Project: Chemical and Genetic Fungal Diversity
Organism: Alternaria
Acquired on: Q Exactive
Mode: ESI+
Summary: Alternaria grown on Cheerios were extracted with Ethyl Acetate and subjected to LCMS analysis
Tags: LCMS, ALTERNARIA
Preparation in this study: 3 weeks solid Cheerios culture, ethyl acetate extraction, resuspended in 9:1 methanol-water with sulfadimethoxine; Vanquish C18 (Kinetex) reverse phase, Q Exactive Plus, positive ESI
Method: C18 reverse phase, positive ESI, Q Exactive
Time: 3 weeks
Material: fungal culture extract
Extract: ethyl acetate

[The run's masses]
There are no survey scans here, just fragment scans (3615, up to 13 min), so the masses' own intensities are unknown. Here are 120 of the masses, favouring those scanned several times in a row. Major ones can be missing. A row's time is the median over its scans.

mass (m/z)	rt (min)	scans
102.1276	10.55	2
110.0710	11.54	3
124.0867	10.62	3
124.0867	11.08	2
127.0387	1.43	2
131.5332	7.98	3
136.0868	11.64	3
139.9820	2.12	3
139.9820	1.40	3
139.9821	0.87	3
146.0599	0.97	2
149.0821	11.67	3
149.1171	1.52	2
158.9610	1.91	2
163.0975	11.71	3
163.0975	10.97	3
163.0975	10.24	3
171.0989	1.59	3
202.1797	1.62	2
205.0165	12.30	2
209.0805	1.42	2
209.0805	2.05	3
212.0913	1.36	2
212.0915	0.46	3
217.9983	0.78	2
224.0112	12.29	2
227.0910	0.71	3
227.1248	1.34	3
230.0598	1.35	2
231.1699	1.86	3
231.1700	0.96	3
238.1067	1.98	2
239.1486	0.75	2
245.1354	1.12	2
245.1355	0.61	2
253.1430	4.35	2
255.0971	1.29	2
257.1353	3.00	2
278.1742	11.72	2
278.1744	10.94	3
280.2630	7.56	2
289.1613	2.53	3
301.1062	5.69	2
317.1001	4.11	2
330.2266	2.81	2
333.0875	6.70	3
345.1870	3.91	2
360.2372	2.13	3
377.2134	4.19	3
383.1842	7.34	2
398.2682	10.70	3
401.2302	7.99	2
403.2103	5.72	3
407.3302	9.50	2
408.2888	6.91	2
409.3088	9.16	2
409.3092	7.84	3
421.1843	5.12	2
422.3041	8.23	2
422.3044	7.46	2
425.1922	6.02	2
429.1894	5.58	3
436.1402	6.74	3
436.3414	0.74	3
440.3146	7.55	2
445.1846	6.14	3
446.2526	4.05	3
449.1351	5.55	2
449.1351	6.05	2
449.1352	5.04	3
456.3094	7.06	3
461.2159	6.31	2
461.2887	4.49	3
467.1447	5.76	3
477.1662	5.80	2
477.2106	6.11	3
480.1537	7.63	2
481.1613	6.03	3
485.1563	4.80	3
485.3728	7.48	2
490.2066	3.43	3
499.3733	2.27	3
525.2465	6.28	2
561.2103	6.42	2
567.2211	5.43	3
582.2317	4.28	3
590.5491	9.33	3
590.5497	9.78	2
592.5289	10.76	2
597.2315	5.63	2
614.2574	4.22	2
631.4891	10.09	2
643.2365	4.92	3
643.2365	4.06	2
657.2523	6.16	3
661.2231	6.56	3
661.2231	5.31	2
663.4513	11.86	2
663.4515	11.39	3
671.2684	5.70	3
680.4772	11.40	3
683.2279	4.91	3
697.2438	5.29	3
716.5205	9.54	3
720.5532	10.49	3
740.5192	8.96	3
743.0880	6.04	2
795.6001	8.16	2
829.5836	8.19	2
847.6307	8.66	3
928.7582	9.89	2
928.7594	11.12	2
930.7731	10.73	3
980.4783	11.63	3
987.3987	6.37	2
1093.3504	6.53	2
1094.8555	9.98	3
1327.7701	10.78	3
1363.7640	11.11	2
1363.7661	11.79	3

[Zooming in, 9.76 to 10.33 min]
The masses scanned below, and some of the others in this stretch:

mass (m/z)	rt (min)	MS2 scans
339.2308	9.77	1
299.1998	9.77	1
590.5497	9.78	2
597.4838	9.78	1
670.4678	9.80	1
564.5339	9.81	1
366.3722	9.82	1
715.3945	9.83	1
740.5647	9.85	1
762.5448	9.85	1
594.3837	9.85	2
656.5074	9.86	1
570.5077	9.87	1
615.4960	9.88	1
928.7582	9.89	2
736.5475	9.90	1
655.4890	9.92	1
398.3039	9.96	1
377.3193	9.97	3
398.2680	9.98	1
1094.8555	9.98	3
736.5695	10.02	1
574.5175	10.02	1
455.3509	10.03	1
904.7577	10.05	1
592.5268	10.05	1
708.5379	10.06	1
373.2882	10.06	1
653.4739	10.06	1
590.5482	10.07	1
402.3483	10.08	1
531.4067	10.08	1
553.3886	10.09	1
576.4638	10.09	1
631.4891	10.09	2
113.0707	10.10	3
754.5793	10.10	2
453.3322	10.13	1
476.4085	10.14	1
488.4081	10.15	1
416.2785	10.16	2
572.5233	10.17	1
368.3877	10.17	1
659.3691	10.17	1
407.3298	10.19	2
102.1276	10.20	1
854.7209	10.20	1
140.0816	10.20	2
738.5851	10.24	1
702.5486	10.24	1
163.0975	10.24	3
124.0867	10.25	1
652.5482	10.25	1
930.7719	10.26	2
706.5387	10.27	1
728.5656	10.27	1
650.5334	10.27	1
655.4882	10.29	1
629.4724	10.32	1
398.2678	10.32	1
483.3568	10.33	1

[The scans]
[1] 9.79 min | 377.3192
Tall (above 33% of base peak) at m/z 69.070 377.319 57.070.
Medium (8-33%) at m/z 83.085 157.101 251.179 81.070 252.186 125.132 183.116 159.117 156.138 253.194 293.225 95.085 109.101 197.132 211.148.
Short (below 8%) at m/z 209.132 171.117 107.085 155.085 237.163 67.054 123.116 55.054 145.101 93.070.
Composition C28H41+; not identified further.
Assigned peaks: 377.319 C28H41+ (precursor); 293.225 C22H29+; 253.194 C19H25+; 252.186 C19H24+•; 251.179 C19H23+; 237.163 C18H21+; 211.148 C16H19+; 209.132 C16H17+; 197.132 C15H17+; 183.116 C14H15+; 171.117 C13H15+; 159.117 C12H15+; 157.101 C12H13+; 155.085 C12H11+; 145.101 C11H13+; 125.132 C9H17+; 123.116 C9H15+; 109.101 C8H13+; 107.085 C8H11+; 95.085 C7H11+; 93.070 C7H9+; 83.085 C6H11+; 81.070 C6H9+; 69.070 C5H9+; 67.054 C5H7+; 57.070 C4H9+; 55.054 C4H7+

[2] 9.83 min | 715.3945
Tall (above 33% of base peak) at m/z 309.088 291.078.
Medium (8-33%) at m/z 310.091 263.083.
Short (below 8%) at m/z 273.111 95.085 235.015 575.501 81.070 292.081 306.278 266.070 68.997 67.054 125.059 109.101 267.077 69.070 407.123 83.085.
By mass alone: 95.085 C7H11+, 81.070 C6H9+.

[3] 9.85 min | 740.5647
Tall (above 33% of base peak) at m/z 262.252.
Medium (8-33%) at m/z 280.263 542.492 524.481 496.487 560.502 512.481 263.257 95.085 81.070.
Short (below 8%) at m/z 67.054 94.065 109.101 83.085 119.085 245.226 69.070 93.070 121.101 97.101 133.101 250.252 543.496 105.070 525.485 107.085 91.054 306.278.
Likely the lipid HexCer 36:3;O3 (C42H77NO9, [M+H]+).
Assigned peaks: 560.502 C36H66NO3+; 542.492 C36H64NO2+; 512.481 C35H62NO+; 496.487 C35H62N+; 280.263 C18H34NO+; 262.252 C18H32N+; 250.252 C17H32N+; 245.226 C18H29+; 133.101 C10H13+; 121.101 C9H13+; 119.085 C9H11+; 109.101 C8H13+; 97.101 C7H13+; 95.085 C7H11+; 94.065 C6H8N+; 93.070 C7H9+; 83.085 C6H11+; 81.070 C6H9+; 69.070 C5H9+; 67.054 C5H7+

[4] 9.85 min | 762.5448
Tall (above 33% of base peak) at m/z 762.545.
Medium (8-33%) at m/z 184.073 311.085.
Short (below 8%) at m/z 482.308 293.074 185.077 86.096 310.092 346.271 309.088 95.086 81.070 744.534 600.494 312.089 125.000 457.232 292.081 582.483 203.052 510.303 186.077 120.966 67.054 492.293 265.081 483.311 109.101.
Comes out with scan 3, and the two masses fit one molecule, C42H77NO9, as [M+H]+ there and [M+Na]+ here. Without that clue: Lipid: PC O-36:7 (C44H76NO7P, [M+H]+). Sum composition; the individual chains are not resolved.
Assigned peaks: 762.545 C44H77NO7P+ (precursor); 744.534 C44H75NO6P+; 309.088 C15H18O5P+; 184.073 C5H15NO4P+; 95.086 C7H11+; 86.096 C5H12N+; 81.070 C6H9+

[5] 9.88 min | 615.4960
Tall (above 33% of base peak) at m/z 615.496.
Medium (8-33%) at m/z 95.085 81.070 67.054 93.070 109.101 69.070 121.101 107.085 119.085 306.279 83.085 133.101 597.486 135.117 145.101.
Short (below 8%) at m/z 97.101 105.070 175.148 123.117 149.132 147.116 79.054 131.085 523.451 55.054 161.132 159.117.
Composition C39H67O5+; not identified further.
Assigned peaks: 615.496 C39H67O5+ (precursor); 597.486 C39H65O4+; 523.451 C36H59O2+; 175.148 C13H19+; 161.132 C12H17+; 159.117 C12H15+; 149.132 C11H17+; 147.116 C11H15+; 145.101 C11H13+; 135.117 C10H15+; 133.101 C10H13+; 131.085 C10H11+; 123.117 C9H15+; 121.101 C9H13+; 119.085 C9H11+; 109.101 C8H13+; 107.085 C8H11+; 105.070 C8H9+; 97.101 C7H13+; 95.085 C7H11+; 93.070 C7H9+; 83.085 C6H11+; 81.070 C6H9+; 79.054 C6H7+; 69.070 C5H9+; 67.054 C5H7+; 55.054 C4H7+

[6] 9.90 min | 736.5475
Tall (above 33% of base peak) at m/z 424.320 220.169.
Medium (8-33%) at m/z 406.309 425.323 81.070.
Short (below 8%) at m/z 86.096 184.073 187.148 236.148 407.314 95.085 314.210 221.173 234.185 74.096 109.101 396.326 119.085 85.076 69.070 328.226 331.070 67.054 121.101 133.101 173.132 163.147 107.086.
By mass alone: 95.085 C7H11+, 86.096 C5H12N+, 81.070 C6H9+.

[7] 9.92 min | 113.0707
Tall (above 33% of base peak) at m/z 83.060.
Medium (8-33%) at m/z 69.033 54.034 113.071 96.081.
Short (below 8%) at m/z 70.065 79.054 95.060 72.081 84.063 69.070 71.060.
Likely formula C5H8N2O ([M+H]+, ion C5H9N2O+).
Structure candidates for C5H8N2O [M+H]+, most likely first: 0.28 2H-pyrimidin-1-ylmethanol, OCN1C=CC=NC1; 0.72 something else
Assigned peaks: 113.071 C5H9N2O+ (precursor); 95.060 C5H7N2+; 83.060 C4H7N2+; 70.065 C4H8N+; 69.033 C4H5O+; 54.034 C3H4N+

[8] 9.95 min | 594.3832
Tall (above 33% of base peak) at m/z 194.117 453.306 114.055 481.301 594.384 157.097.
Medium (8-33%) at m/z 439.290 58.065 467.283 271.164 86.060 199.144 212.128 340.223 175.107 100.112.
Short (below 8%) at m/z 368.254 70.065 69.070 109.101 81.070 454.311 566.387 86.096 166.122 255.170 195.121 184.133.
Likely formula C30H51N5O7 ([M+H]+, ion C30H52N5O7+).
Structure candidates for C30H51N5O7 [M+H]+, most likely first: 0.10 Destruxin B, CCC(C)C1N=C(O)C2CCCN2C(=O)C(CC(C)C)OC(=O)CCN=C(O)C(C)N(C)C(=O)C(C(C)C)N(C)C1=O; 0.05 Bursaphelocide-B, CCC(C)C1N=C(O)C2CCCN2C(=O)C(C(C)CC)OC(=O)CCN=C(O)C(C)N(C)C(=O)C(C(C)C)N(C)C1=O; 0.85 something else
Assigned peaks: 594.384 C30H52N5O7+ (precursor); 481.301 C24H41N4O6+; 467.283 C23H39N4O6+; 453.306 C23H41N4O5+; 439.290 C22H39N4O5+; 368.254 C19H34N3O4+; 340.223 C17H30N3O4+; 271.164 C13H23N2O4+; 255.170 C13H23N2O3+; 212.128 C11H18NO3+; 199.144 C10H19N2O2+; 194.117 C11H16NO2+; 184.133 C10H18NO2+; 175.107 C7H15N2O3+; 166.122 C10H16NO+; 157.097 C7H13N2O2+; 114.055 C5H8NO2+; 109.101 C8H13+; 100.112 C6H14N+; 86.096 C5H12N+; 86.060 C4H8NO+; 81.070 C6H9+; 70.065 C4H8N+; 69.070 C5H9+; 58.065 C3H8N+

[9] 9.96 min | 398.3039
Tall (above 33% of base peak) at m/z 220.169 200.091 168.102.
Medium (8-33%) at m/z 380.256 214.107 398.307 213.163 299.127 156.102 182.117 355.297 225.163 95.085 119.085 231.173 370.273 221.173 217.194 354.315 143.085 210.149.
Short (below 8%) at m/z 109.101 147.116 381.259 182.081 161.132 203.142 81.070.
Losses from the precursor: C2H4 to 370.273, HNCO to 355.297. By mass alone: 161.132 C12H17+, 156.102 C8H14NO2+, 147.116 C11H15+, 143.085 C11H11+, 119.085 C9H11+, 109.101 C8H13+, 95.085 C7H11+, 81.070 C6H9+.

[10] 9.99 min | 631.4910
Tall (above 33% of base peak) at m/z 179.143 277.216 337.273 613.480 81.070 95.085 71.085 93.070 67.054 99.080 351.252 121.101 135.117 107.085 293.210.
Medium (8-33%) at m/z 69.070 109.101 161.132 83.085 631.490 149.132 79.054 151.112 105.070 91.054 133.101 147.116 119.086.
Composition C39H67O6+; not identified further.
Assigned peaks: 631.490 C39H67O6+ (precursor); 613.480 C39H65O5+; 351.252 C21H35O4+; 337.273 C21H37O3+; 293.210 C18H29O3+; 277.216 C18H29O2+; 179.143 C12H19O+; 161.132 C12H17+; 151.112 C10H15O+; 149.132 C11H17+; 147.116 C11H15+; 135.117 C10H15+; 133.101 C10H13+; 121.101 C9H13+; 119.086 C9H11+; 109.101 C8H13+; 107.085 C8H11+; 105.070 C8H9+; 99.080 C6H11O+; 95.085 C7H11+; 93.070 C7H9+; 91.054 C7H7+; 83.085 C6H11+; 81.070 C6H9+; 79.054 C6H7+; 71.085 C5H11+; 69.070 C5H9+; 67.054 C5H7+

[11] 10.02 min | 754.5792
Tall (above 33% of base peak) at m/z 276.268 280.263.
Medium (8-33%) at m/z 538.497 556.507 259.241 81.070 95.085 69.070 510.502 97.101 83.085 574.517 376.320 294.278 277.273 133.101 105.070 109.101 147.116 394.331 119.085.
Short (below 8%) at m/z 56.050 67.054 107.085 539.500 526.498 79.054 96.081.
Likely formula C43H79NO9 ([M+H]+, ion C43H80NO9+).
Assigned peaks: 574.517 C37H68NO3+; 556.507 C37H66NO2+; 526.498 C36H64NO+; 510.502 C36H64N+; 394.331 C24H44NO3+; 376.320 C24H42NO2+; 294.278 C19H36NO+; 280.263 C18H34NO+; 276.268 C19H34N+; 259.241 C19H31+; 147.116 C11H15+; 133.101 C10H13+; 119.085 C9H11+; 109.101 C8H13+; 107.085 C8H11+; 105.070 C8H9+; 97.101 C7H13+; 96.081 C6H10N+; 95.085 C7H11+; 83.085 C6H11+; 81.070 C6H9+; 79.054 C6H7+; 69.070 C5H9+; 67.054 C5H7+; 56.050 C3H6N+

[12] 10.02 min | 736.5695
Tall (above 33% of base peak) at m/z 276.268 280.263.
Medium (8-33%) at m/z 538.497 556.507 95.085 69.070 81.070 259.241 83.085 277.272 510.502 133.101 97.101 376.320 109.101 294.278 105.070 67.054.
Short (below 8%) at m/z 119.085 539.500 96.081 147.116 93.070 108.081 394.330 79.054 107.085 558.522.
Likely formula C43H77NO8 ([M+H]+, ion C43H78NO8+).
Assigned peaks: 558.522 C37H68NO2+; 556.507 C37H66NO2+; 538.497 C37H64NO+; 510.502 C36H64N+; 394.330 C24H44NO3+; 376.320 C24H42NO2+; 294.278 C19H36NO+; 280.263 C18H34NO+; 276.268 C19H34N+; 259.241 C19H31+; 147.116 C11H15+; 133.101 C10H13+; 119.085 C9H11+; 109.101 C8H13+; 108.081 C7H10N+; 107.085 C8H11+; 105.070 C8H9+; 97.101 C7H13+; 96.081 C6H10N+; 95.085 C7H11+; 93.070 C7H9+; 83.085 C6H11+; 81.070 C6H9+; 79.054 C6H7+; 69.070 C5H9+; 67.054 C5H7+

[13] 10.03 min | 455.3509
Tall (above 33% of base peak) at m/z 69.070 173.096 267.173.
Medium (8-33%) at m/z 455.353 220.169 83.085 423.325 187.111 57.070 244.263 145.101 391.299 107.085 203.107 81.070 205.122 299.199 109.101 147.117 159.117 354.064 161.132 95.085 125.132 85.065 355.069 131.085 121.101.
Composition C30H47O3+; not identified further.
Assigned peaks: 455.353 C30H47O3+ (precursor); 423.325 C29H43O2+; 391.299 C28H39O+; 299.199 C20H27O2+; 267.173 C19H23O+; 205.122 C13H17O2+; 203.107 C13H15O2+; 187.111 C13H15O+; 173.096 C12H13O+; 161.132 C12H17+; 159.117 C12H15+; 147.117 C11H15+; 145.101 C11H13+; 131.085 C10H11+; 125.132 C9H17+; 121.101 C9H13+; 109.101 C8H13+; 107.085 C8H11+; 95.085 C7H11+; 85.065 C5H9O+; 83.085 C6H11+; 81.070 C6H9+; 69.070 C5H9+; 57.070 C4H9+

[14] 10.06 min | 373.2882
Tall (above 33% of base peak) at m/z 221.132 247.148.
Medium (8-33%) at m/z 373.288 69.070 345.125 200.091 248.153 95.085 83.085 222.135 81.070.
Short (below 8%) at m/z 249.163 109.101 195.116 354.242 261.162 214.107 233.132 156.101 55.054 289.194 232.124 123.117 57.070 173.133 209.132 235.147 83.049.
Composition C28H37+; not identified further. Possibly formed in the source.
Assigned peaks: 373.288 C28H37+ (precursor); 289.194 C22H25+; 261.162 C20H21+; 249.163 C19H21+; 247.148 C19H19+; 233.132 C18H17+; 221.132 C17H17+; 209.132 C16H17+; 195.116 C15H15+; 173.133 C13H17+; 123.117 C9H15+; 109.101 C8H13+; 95.085 C7H11+; 83.085 C6H11+; 81.070 C6H9+; 69.070 C5H9+; 57.070 C4H9+; 55.054 C4H7+

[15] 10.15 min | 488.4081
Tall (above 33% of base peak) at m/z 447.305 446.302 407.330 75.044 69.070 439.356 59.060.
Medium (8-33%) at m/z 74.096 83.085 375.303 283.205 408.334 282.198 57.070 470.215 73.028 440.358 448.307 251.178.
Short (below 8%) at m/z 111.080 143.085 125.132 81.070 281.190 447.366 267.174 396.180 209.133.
By mass alone: 143.085 C11H11+, 125.132 C9H17+, 111.080 C7H11O+, 83.085 C6H11+, 81.070 C6H9+, 75.044 C3H7O2+, 74.096 C4H12N+, 73.028 C3H5O2+, 69.070 C5H9+, 59.060 C2H7N2+, 57.070 C4H9+.

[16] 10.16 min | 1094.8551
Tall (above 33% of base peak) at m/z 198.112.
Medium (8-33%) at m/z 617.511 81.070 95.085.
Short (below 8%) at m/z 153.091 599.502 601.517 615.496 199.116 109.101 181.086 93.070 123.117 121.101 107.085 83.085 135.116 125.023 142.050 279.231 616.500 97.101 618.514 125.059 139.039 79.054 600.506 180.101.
By mass alone: 109.101 C8H13+, 95.085 C7H11+, 81.070 C6H9+.

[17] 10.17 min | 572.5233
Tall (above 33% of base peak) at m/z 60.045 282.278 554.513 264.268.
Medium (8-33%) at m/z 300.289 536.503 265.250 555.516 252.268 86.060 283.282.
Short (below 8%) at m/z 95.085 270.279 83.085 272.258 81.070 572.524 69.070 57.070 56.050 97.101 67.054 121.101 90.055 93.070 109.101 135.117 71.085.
Likely formula C34H69NO5 ([M+H]+, ion C34H70NO5+). Likely class: Sphingolipids.
Assigned peaks: 572.524 C34H70NO5+ (precursor); 554.513 C34H68NO4+; 536.503 C34H66NO3+; 300.289 C18H38NO2+; 282.278 C18H36NO+; 272.258 C16H34NO2+; 270.279 C17H36NO+; 264.268 C18H34N+; 252.268 C17H34N+; 135.117 C10H15+; 121.101 C9H13+; 109.101 C8H13+; 97.101 C7H13+; 95.085 C7H11+; 93.070 C7H9+; 90.055 C3H8NO2+; 86.060 C4H8NO+; 83.085 C6H11+; 81.070 C6H9+; 71.085 C5H11+; 69.070 C5H9+; 67.054 C5H7+; 60.045 C2H6NO+; 57.070 C4H9+; 56.050 C3H6N+

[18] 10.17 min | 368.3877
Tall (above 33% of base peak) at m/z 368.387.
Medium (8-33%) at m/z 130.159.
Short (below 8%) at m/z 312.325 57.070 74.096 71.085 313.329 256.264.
[M+H]+ of C24H49NO; a weak lead is N,N-dibutylhexadecanamide, CCCCCCCCCCCCCCCC(=O)N(CCCC)CCCC or something close to it.
Assigned peaks: 368.387 C24H50NO+ (precursor); 312.325 C20H42NO+; 256.264 C16H34NO+; 130.159 C8H20N+; 74.096 C4H12N+; 71.085 C5H11+; 57.070 C4H9+

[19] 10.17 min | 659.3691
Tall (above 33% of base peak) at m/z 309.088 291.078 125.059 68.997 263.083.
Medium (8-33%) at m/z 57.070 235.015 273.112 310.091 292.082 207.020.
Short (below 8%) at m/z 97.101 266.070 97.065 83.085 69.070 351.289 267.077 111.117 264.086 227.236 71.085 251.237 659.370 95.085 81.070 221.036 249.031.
By mass alone: 125.059 C7H9O2+, 97.101 C7H13+, 97.065 C6H9O+, 83.085 C6H11+, 69.070 C5H9+, 57.070 C4H9+.

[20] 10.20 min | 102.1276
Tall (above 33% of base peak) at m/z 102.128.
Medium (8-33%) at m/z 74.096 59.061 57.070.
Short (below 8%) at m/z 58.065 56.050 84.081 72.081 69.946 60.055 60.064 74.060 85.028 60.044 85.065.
[M+H]+ of C6H15N; best candidate, uncertain: Triethylamine, CCN(CC)CC.
Structure candidates for C6H15N [M+H]+, most likely first: 0.61 Triethylamine, CCN(CC)CC; 0.04 N,N-dimethylbutylamine, CCCCN(C)C; 0.03 hexylamine, CCCCCCN; 0.32 something else
Assigned peaks: 102.128 C6H16N+ (precursor); 74.096 C4H12N+; 72.081 C4H10N+; 58.065 C3H8N+; 57.070 C4H9+

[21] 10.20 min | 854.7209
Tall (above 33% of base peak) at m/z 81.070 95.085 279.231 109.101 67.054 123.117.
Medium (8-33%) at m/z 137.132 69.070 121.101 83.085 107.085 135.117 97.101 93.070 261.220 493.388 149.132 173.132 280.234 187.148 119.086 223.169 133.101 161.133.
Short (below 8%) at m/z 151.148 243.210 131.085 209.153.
Likely formula C54H92O6 ([M+NH4]+, ion C54H96NO6+). This scan alone may not settle the call.
Assigned peaks: 493.388 C30H53O5+; 279.231 C18H31O2+; 261.220 C18H29O+; 243.210 C18H27+; 223.169 C14H23O2+; 209.153 C13H21O2+; 187.148 C14H19+; 173.132 C13H17+; 161.133 C12H17+; 151.148 C11H19+; 149.132 C11H17+; 137.132 C10H17+; 135.117 C10H15+; 133.101 C10H13+; 131.085 C10H11+; 123.117 C9H15+; 121.101 C9H13+; 119.086 C9H11+; 109.101 C8H13+; 107.085 C8H11+; 97.101 C7H13+; 95.085 C7H11+; 93.070 C7H9+; 83.085 C6H11+; 81.070 C6H9+; 69.070 C5H9+; 67.054 C5H7+

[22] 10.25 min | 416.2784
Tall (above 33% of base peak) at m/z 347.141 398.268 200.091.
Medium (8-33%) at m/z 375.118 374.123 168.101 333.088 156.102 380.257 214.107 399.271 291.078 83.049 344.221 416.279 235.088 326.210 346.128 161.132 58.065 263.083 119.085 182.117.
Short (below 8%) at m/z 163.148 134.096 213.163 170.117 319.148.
Likely formula C25H37NO4 ([M+H]+, ion C25H38NO4+).
Structure candidates for C25H37NO4 [M+H]+, most likely first: 0.26 CC1CC(C)C2C(C=CC(C3(C)OC3C)C2C(=O)C2=C(O)C(C(C)C)N(C)C2=O)C1; 0.74 something else
Assigned peaks: 416.279 C25H38NO4+ (precursor); 398.268 C25H36NO3+; 380.257 C25H34NO2+; 344.221 C21H30NO3+; 326.210 C21H28NO2+; 214.107 C10H16NO4+; 213.163 C16H21+; 200.091 C9H14NO4+; 182.117 C10H16NO2+; 170.117 C9H16NO2+; 168.101 C9H14NO2+; 163.148 C12H19+; 161.132 C12H17+; 156.102 C8H14NO2+; 134.096 C9H12N+; 119.085 C9H11+; 83.049 C5H7O+; 58.065 C3H8N+

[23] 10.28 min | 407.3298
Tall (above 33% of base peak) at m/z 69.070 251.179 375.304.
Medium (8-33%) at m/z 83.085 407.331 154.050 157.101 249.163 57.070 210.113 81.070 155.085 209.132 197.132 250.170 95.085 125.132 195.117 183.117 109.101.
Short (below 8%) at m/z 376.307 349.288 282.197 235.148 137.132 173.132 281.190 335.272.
Ion formula probably C29H43O+.
Structure candidates for C29H46O3 [M+H-2H2O]+, most likely first: 0.17 COC1C=C2C(=CCC3(C)C2CCC3C(C)C=CC(C)C(C)C)C2(C)CCC(O)CC12O; 0.83 something else
Assigned peaks: 407.331 C29H43O+ (precursor); 375.304 C28H39+; 349.288 C26H37+; 335.272 C25H35+; 281.190 C20H25O+; 251.179 C19H23+; 250.170 C19H22+•; 249.163 C19H21+; 235.148 C18H19+; 209.132 C16H17+; 197.132 C15H17+; 195.117 C15H15+; 183.117 C14H15+; 173.132 C13H17+; 157.101 C12H13+; 155.085 C12H11+; 137.132 C10H17+; 125.132 C9H17+; 109.101 C8H13+; 95.085 C7H11+; 83.085 C6H11+; 81.070 C6H9+; 69.070 C5H9+; 57.070 C4H9+

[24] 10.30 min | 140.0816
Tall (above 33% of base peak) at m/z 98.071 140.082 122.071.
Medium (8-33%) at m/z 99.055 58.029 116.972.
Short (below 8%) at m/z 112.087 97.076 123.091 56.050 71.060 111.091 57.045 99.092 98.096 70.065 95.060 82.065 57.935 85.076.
Composition C6H10N3O+; not identified further.
Assigned peaks: 140.082 C6H10N3O+ (precursor); 122.071 C6H8N3+; 112.087 C5H10N3+; 99.055 C4H7N2O+; 98.071 C4H8N3+; 97.076 C5H9N2+; 71.060 C3H7N2+; 70.065 C4H8N+; 58.029 C2H4NO+; 57.045 C2H5N2+; 56.050 C3H6N+

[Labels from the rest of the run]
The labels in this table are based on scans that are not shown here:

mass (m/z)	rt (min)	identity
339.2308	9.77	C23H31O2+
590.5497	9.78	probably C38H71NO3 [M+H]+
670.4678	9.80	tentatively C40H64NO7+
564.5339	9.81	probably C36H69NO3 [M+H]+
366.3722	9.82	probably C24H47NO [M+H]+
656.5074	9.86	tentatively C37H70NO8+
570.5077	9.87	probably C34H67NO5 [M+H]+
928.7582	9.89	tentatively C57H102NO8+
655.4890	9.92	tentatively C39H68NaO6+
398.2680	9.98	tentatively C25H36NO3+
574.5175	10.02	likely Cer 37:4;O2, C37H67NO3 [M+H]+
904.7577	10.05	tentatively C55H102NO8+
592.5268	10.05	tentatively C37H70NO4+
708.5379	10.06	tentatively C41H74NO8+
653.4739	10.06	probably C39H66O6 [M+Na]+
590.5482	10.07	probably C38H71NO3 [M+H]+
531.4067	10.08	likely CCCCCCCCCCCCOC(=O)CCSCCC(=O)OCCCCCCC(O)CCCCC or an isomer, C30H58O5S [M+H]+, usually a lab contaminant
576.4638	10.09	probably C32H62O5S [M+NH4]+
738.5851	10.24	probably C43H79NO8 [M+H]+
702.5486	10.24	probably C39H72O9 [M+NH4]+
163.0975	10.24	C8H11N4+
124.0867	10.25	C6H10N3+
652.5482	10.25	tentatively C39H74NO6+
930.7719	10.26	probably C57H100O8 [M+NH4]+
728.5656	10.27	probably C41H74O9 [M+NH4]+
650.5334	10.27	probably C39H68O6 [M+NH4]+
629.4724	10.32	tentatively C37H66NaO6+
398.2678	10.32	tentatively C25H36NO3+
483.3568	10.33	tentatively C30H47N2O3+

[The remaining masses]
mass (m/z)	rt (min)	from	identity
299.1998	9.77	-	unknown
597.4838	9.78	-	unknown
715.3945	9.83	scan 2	unknown
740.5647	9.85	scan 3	likely HexCer 36:3;O3, C42H77NO9 [M+H]+
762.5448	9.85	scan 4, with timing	PC O-36:7, C44H76NO7P [M+H]+, though it may just be [M+Na]+ of the molecule that gives 740.5647 (likely HexCer 36:3;O3)
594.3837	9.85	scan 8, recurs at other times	probably C30H51N5O7 [M+H]+ (perhaps background, or a peak's tail)
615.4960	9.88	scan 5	C39H67O5+
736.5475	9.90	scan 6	unknown
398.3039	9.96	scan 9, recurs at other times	unknown (perhaps background, or a peak's tail)
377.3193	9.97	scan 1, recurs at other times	C28H41+ (perhaps background, or a peak's tail)
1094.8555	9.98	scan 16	unknown
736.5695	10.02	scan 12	probably C43H77NO8 [M+H]+
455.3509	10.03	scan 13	C30H47O3+
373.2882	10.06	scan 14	probably C28H37+
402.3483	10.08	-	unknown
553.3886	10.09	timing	probably [M+Na]+ of the molecule that gives 531.4067 (likely CCCCCCCCCCCCOC(=O)CCSCCC(=O)OCCCCCCC(O)CCCCC or an isomer), usually a lab contaminant
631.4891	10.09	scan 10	C39H67O6+
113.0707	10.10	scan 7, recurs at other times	probably C5H8N2O [M+H]+ (perhaps background, or a peak's tail)
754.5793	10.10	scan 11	probably C43H79NO9 [M+H]+
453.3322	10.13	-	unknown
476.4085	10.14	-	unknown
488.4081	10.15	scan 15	unknown
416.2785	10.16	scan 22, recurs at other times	probably C25H37NO4 [M+H]+ (perhaps background, or a peak's tail)
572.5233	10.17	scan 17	probably C34H69NO5 [M+H]+
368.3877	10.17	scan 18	tentatively N,N-dibutylhexadecanamide or an isomer, C24H49NO [M+H]+, usually a lab contaminant
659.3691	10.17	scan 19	unknown
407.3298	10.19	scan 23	tentatively C29H43O+
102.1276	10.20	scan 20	tentatively Triethylamine, C6H15N [M+H]+, usually a lab contaminant
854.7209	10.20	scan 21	probably C54H92O6 [M+NH4]+
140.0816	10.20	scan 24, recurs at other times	C6H10N3O+ (perhaps background, or a peak's tail)
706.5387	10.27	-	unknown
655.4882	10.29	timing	probably [M+Na]+ of the molecule that gives 650.5334 (C39H68O6)

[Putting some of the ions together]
- At 10.08 min, 2 masses probably come from one molecule, likely CCCCCCCCCCCCOC(=O)CCSCCC(=O)OCCCCCCC(O)CCCCC or an isomer (C30H58O5S), usually a lab contaminant: 531.4067 [M+H]+ and 553.3886 [M+Na]+.
- At 10.27 min, 2 masses probably come from one molecule, C39H68O6: 650.5334 [M+NH4]+ and 655.4882 [M+Na]+.